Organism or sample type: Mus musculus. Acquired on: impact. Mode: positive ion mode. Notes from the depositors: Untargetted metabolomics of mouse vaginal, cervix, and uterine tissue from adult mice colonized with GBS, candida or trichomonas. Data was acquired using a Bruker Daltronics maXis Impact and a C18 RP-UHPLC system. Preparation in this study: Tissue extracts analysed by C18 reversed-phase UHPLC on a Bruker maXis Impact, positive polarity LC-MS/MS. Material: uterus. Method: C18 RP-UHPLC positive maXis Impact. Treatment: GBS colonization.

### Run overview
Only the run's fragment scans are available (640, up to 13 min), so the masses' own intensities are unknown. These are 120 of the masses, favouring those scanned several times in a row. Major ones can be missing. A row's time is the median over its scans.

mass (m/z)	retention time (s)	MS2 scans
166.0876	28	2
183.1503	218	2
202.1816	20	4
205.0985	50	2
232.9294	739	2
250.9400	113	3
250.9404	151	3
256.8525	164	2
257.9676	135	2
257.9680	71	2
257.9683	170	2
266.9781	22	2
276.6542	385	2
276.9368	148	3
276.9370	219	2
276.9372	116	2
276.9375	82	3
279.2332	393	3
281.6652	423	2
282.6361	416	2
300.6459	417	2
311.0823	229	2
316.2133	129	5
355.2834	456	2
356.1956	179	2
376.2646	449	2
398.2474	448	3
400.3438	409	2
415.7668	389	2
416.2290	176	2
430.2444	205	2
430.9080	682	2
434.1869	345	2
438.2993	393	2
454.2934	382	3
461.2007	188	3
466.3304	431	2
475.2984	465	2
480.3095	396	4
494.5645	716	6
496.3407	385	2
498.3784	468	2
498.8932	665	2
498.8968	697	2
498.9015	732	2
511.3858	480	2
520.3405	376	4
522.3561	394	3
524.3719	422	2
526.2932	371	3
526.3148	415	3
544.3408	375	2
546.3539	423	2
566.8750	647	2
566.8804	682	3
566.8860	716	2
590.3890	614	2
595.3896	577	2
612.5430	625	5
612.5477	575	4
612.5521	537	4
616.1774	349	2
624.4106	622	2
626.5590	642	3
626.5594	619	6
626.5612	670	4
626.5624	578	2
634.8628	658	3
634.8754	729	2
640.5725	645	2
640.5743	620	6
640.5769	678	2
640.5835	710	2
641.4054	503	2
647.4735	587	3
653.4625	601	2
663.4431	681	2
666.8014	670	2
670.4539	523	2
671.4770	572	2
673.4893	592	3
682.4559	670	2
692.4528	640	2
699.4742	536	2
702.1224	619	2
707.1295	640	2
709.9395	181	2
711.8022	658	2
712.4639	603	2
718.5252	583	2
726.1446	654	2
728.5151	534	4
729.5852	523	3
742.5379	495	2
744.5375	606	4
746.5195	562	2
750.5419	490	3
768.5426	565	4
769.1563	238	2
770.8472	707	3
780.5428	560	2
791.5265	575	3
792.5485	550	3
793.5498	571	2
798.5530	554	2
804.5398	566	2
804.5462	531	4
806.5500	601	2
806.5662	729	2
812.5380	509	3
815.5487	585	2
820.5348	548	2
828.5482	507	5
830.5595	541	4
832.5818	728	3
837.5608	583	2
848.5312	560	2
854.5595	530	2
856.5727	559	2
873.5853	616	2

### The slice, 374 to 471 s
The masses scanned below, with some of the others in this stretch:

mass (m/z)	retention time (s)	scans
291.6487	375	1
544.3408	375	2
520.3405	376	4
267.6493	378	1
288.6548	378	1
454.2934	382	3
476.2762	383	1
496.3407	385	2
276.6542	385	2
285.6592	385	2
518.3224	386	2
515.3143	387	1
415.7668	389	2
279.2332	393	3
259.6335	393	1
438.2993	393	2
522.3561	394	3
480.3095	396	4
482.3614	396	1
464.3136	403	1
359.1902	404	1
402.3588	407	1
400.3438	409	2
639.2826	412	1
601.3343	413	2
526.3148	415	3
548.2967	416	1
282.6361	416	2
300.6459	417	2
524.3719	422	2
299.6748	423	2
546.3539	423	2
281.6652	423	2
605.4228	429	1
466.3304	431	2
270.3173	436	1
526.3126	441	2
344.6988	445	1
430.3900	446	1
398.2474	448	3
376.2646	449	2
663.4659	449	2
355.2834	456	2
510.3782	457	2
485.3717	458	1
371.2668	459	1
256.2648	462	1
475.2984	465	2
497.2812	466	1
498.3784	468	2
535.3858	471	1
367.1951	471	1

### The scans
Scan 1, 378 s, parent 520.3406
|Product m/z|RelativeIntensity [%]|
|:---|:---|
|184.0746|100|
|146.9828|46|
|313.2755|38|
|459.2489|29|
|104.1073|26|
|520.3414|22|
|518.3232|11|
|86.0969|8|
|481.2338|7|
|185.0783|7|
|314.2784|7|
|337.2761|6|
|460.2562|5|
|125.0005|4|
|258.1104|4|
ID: Tentatively the lipid LPC 18:2 (C26H50NO7P, [M+H]+).
Peaks: 520.3414 = C26H51NO7P+ (precursor) | 337.2761 = C21H37O3+ | 313.2755 = C19H37O3+ | 258.1104 = C8H21NO6P+ | 184.0746 = C5H15NO4P+ | 125.0005 = C2H6O4P+ | 104.1073 = C5H14NO+ | 86.0969 = C5H12N+

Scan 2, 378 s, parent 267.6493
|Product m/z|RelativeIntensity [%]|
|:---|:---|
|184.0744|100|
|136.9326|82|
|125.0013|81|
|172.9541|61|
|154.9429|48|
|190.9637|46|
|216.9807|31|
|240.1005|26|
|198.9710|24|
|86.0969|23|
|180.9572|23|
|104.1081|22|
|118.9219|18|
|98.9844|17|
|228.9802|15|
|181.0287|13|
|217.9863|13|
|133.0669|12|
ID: Unassigned.

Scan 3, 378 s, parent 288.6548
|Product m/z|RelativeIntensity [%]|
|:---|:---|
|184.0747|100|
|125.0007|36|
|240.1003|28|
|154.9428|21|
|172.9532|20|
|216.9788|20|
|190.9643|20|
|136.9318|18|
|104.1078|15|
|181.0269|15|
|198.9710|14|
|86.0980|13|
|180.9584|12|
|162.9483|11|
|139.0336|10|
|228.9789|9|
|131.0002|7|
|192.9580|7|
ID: Low-mass fragments fit 86.0980 C5H12N+.

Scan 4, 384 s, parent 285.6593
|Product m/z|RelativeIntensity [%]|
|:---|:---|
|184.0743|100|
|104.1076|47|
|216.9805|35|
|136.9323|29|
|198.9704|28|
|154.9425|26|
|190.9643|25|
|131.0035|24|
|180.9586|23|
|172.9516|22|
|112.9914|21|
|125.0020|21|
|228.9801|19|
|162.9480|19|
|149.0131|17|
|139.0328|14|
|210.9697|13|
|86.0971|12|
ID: Reads as inorganic or metal-containing ion. This scan alone may not settle the call.

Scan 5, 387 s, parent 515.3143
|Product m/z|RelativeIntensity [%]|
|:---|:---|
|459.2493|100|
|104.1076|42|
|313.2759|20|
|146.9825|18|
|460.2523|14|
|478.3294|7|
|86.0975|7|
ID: Low-mass fragments fit 104.1076 C5H14NO+, 86.0975 C5H12N+.

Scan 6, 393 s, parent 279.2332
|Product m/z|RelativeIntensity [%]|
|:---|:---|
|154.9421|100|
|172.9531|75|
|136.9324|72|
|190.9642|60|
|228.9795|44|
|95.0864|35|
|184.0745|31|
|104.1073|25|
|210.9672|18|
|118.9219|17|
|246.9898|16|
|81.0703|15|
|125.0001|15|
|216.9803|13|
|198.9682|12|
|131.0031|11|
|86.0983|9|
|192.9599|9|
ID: Low-mass fragments fit 95.0864 C7H11+, 81.0703 C6H9+.

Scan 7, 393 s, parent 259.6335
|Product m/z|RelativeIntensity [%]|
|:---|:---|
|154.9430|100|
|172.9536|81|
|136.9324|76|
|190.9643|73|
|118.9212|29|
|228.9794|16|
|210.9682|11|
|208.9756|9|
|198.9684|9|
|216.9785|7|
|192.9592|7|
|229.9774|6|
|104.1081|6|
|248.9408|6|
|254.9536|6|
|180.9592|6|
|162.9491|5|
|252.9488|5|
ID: Reads as inorganic or metal-containing ion.

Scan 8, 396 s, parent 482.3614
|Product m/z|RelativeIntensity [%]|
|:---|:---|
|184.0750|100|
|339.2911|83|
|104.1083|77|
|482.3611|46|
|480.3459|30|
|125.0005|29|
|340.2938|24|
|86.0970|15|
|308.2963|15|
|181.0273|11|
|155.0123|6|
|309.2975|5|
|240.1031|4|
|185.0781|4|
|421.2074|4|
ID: Probably LPC O-16:0, C24H52NO6P, as [M+H]+.
Peaks: 482.3611 = C24H53NO6P+ (precursor) | 339.2911 = C21H39O3+ | 184.0750 = C5H15NO4P+ | 181.0273 = C5H10O5P+ | 155.0123 = C3H8O5P+ | 125.0005 = C2H6O4P+ | 104.1083 = C5H14NO+ | 86.0970 = C5H12N+

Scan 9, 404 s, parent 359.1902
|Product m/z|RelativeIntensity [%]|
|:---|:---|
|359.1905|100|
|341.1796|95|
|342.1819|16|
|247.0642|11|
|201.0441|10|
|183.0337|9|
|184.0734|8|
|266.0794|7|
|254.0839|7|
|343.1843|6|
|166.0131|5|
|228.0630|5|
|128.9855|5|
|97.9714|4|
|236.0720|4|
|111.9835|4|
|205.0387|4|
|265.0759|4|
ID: Mass differences fit H2O to 341.1796. Candidate ion formulas, none certain: C18H31O5S+, score 0.08.

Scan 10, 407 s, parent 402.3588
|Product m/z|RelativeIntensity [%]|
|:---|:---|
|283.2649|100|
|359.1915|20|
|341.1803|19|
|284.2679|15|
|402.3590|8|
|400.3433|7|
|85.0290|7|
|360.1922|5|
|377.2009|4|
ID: [M]+ of C23H48NO4; a weak lead is 2-hexadecanoyloxyethyl-bis(2-hydroxyethyl)-methylazanium, CCCCCCCCCCCCCCCC(=O)OCC[N+](C)(CCO)CCO or something close to it. This scan alone may not settle the call.
Peaks: 402.3590 = C23H48NO4+ (precursor) | 283.2649 = C18H35O2+ | 85.0290 = C4H5O2+

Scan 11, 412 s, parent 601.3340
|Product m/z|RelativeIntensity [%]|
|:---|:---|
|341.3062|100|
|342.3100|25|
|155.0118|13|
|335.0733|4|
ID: Probably LPI 18:0, C27H53O12P, as [M+H]+.
Peaks: 341.3062 = C21H41O3+ | 335.0733 = C9H20O11P+ | 155.0118 = C3H8O5P+

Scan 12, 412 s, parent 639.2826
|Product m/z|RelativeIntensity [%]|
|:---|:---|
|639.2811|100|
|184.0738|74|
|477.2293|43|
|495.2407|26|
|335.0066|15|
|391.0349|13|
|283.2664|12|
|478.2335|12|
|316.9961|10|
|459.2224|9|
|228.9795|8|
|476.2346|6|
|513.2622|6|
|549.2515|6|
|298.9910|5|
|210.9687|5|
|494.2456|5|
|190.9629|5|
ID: Mass differences fit C6H10O5 to 477.2293, C6H12O6 to 459.2224.

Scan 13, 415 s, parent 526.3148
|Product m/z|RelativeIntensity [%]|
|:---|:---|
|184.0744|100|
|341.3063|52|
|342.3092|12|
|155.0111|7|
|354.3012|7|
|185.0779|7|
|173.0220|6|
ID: Tentatively the lipid LPS 18:0 (C24H48NO9P, [M+H]+).
Peaks: 354.3012 = C21H40NO3+ | 341.3063 = C21H41O3+ | 184.0744 = C5H15NO4P+ | 173.0220 = C3H10O6P+ | 155.0111 = C3H8O5P+

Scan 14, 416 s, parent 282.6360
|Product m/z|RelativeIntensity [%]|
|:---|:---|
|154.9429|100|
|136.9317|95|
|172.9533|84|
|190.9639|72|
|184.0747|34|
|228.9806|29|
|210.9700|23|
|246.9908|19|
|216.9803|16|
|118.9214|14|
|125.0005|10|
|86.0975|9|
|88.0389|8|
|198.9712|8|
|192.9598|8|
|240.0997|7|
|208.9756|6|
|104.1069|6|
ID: Reads as inorganic or metal-containing ion.

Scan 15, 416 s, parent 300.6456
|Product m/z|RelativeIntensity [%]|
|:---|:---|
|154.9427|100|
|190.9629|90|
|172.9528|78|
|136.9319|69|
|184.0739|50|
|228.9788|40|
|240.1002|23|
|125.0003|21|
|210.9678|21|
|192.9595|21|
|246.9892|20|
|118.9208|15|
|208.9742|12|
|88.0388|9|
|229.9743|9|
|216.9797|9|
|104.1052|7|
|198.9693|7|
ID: Reads as inorganic or metal-containing ion.

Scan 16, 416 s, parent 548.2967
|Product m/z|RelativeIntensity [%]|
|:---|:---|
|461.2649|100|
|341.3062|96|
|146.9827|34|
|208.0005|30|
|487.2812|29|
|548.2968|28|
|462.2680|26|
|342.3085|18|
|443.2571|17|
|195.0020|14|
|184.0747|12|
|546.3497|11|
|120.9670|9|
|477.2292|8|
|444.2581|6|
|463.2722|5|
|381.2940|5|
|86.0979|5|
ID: Elutes with scan 13, and the two masses fit one molecule, C24H48NO9P, as [M+H]+ there and [M+Na]+ here. Tentatively the lipid LPS 18:0 (C24H48NO9P, [M+Na]+).
Peaks: 548.2968 = C24H48NNaO9P+ (precursor) | 487.2812 = C23H45NaO7P+ (CH3NO2 lost) | 461.2649 = C21H43NaO7P+ (C3H5NO2 lost) | 341.3062 = C21H41O3+ | 146.9827 = C2H5NaO4P+ | 86.0979 = C5H12N+

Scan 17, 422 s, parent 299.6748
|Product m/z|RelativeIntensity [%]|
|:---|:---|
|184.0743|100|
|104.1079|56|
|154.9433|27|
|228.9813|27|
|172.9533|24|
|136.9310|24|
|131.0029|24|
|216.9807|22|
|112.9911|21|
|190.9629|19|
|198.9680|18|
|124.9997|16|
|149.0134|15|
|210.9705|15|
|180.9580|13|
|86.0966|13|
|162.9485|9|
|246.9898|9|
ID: Low-mass fragments fit 86.0966 C5H12N+.

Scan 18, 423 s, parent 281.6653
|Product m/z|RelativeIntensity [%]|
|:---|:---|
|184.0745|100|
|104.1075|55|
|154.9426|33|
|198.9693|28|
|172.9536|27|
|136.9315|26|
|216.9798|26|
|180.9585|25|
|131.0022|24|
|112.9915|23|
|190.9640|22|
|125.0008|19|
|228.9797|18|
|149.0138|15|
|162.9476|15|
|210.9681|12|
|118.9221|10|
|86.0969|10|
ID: Unassigned.

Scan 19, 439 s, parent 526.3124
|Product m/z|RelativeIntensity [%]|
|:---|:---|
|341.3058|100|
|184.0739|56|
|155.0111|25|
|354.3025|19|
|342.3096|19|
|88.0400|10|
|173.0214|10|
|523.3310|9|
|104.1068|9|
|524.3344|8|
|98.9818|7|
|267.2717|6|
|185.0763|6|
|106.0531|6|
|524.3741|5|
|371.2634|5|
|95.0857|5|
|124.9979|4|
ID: Tentatively the lipid LPS 18:0 (C24H48NO9P, [M+H]+).
Peaks: 354.3025 = C21H40NO3+ | 341.3058 = C21H41O3+ | 267.2717 = C18H35O+ | 184.0739 = C5H15NO4P+ | 173.0214 = C3H10O6P+ | 155.0111 = C3H8O5P+ | 104.1068 = C5H14NO+ | 95.0857 = C7H11+ | 88.0400 = C3H6NO2+

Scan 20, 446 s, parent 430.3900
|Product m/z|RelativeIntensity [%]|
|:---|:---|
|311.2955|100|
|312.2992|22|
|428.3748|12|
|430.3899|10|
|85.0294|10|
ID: Ion formula probably C25H52NO4+.
Structure candidates for C25H52NO4 [M]+, most likely first: bis(2-hydroxyethyl)-methyl-(2-octadecanoyloxyethyl)azanium, CCCCCCCCCCCCCCCCCC(=O)OCC[N+](C)(CCO)CCO (0.21) | something else (0.79)
Peaks: 430.3899 = C25H52NO4+ (precursor) | 311.2955 = C20H39O2+ | 85.0294 = C4H5O2+

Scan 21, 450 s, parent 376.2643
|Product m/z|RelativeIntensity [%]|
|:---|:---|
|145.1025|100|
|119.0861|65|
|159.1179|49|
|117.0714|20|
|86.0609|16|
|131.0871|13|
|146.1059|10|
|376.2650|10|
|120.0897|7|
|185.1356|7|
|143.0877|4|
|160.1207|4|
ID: C26H34NO+; most likely C26H33NO as [M+H]+. No structure assigned.
Peaks: 376.2650 = C26H34NO+ (precursor) | 159.1179 = C12H15+ | 145.1025 = C11H13+ | 131.0871 = C10H11+ | 119.0861 = C9H11+ | 117.0714 = C9H9+ | 86.0609 = C4H8NO+

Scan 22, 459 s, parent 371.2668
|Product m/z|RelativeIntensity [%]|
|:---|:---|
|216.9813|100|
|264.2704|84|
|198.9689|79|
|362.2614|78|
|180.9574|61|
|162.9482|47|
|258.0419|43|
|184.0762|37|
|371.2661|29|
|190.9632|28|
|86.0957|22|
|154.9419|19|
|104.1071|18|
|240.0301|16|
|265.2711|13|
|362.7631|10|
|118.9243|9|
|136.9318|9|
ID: Low-mass fragments fit 104.1071 C5H14NO+, 86.0957 C5H12N+.

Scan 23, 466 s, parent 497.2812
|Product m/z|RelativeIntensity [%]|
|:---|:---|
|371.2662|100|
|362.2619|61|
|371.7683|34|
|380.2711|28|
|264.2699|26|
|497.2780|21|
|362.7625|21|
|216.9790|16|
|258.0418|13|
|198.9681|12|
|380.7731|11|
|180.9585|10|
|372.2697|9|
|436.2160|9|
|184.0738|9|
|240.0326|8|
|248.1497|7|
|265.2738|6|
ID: [M+H]+ of C24H40N4O5S; best candidate, uncertain: Cc1c(C)c(S(=O)(=O)NC(N)=NCCCC(N)C(=O)OC(C)(C)C)c(C)c2c1OC(C)(C)CC2. This scan alone may not settle the call.
Structure candidates for C24H40N4O5S [M+H]+, most likely first: Cc1c(C)c(S(=O)(=O)NC(N)=NCCCC(N)C(=O)OC(C)(C)C)c(C)c2c1OC(C)(C)CC2 (0.52) | something else (0.48)
Peaks: 497.2780 = C24H41N4O5S+ (precursor) | 436.2160 = C23H34NO5S+ (CH7N3 lost) | 264.2699 = C18H34N+ | 258.0418 = C13H8NO5+ | 216.9790 = C5H3N3O5S+•

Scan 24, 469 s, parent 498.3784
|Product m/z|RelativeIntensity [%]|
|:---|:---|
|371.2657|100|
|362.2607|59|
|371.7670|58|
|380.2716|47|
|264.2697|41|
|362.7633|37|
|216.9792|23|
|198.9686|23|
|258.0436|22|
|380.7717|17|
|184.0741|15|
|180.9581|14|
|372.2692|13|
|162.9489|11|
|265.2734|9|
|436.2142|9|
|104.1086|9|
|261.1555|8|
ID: Low-mass fragments fit 104.1086 C5H14NO+.

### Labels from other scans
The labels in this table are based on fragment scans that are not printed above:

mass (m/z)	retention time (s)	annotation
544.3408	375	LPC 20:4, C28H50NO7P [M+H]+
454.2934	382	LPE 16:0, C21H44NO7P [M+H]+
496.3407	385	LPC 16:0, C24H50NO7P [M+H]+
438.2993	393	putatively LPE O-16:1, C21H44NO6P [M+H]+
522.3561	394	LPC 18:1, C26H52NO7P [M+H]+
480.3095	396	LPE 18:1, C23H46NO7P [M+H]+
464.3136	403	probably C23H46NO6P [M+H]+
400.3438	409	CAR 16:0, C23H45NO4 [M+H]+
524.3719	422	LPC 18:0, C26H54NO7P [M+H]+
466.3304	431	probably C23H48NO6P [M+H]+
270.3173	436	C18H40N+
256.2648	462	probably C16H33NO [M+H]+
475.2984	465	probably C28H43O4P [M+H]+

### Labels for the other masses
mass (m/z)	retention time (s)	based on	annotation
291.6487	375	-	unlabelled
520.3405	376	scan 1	tentatively LPC 18:2, C26H50NO7P [M+H]+
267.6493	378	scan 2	unlabelled
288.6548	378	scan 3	unlabelled
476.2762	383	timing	probably [M+Na]+ of the molecule that gives 454.2934 (LPE 16:0)
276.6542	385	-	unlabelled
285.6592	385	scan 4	probably an inorganic or metal-containing ion
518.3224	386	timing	probably [M+Na]+ of the molecule that gives 496.3407 (LPC 16:0)
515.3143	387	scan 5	unlabelled
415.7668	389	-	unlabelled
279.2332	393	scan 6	unlabelled
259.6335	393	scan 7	probably an inorganic or metal-containing ion
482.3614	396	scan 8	likely LPC O-16:0, C24H52NO6P [M+H]+
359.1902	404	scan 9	unlabelled
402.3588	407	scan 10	tentatively 2-hexadecanoyloxyethyl-bis(2-hydroxyethyl)-methylazanium or an isomer, C23H48NO4 [M]+, usually a lab contaminant
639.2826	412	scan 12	unlabelled
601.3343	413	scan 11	likely LPI 18:0, C27H53O12P [M+H]+
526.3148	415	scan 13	tentatively LPS 18:0, C24H48NO9P [M+H]+
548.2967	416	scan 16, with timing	probably [M+Na]+ of the molecule that gives 526.3148 (tentatively LPS 18:0)
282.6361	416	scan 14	probably an inorganic or metal-containing ion
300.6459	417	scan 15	probably an inorganic or metal-containing ion
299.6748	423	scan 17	unlabelled
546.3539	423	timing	probably [M+Na]+ of the molecule that gives 524.3719 (LPC 18:0)
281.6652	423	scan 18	unlabelled
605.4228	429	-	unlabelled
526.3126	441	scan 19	tentatively LPS 18:0, C24H48NO9P [M+H]+
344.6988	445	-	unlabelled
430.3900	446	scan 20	tentatively C25H52NO4+
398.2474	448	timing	probably [M+Na]+ of the molecule that gives 376.2646 (C26H33NO)
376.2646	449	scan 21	probably C26H33NO [M+H]+
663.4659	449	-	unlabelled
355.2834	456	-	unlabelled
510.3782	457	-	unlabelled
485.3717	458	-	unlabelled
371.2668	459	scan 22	unlabelled
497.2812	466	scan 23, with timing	tentatively Cc1c(C)c(S(=O)(=O)NC(N)=NCCCC(N)C(=O)OC(C)(C)C)c(C)c2c1OC(C)(C)CC2, C24H40N4O5S [M+H]+, though it may just be [M+Na]+ of the molecule that gives 475.2984 (C28H43O4P)
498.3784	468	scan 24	unlabelled
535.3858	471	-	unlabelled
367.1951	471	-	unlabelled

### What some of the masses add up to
- At 382 s, 2 masses probably come from one molecule, LPE 16:0 (C21H44NO7P): 454.2934 [M+H]+ and 476.2762 [M+Na]+.
- At 385 s, 2 masses probably come from one molecule, LPC 16:0 (C24H50NO7P): 496.3407 [M+H]+ and 518.3224 [M+Na]+.
- At 415 s, 2 masses probably come from one molecule, tentatively LPS 18:0 (C24H48NO9P): 526.3148 [M+H]+ and 548.2967 [M+Na]+.
- At 422 s, 2 masses probably come from one molecule, LPC 18:0 (C26H54NO7P): 524.3719 [M+H]+ and 546.3539 [M+Na]+.
- At 449 s, 2 masses probably come from one molecule, C26H33NO: 376.2646 [M+H]+ and 398.2474 [M+Na]+.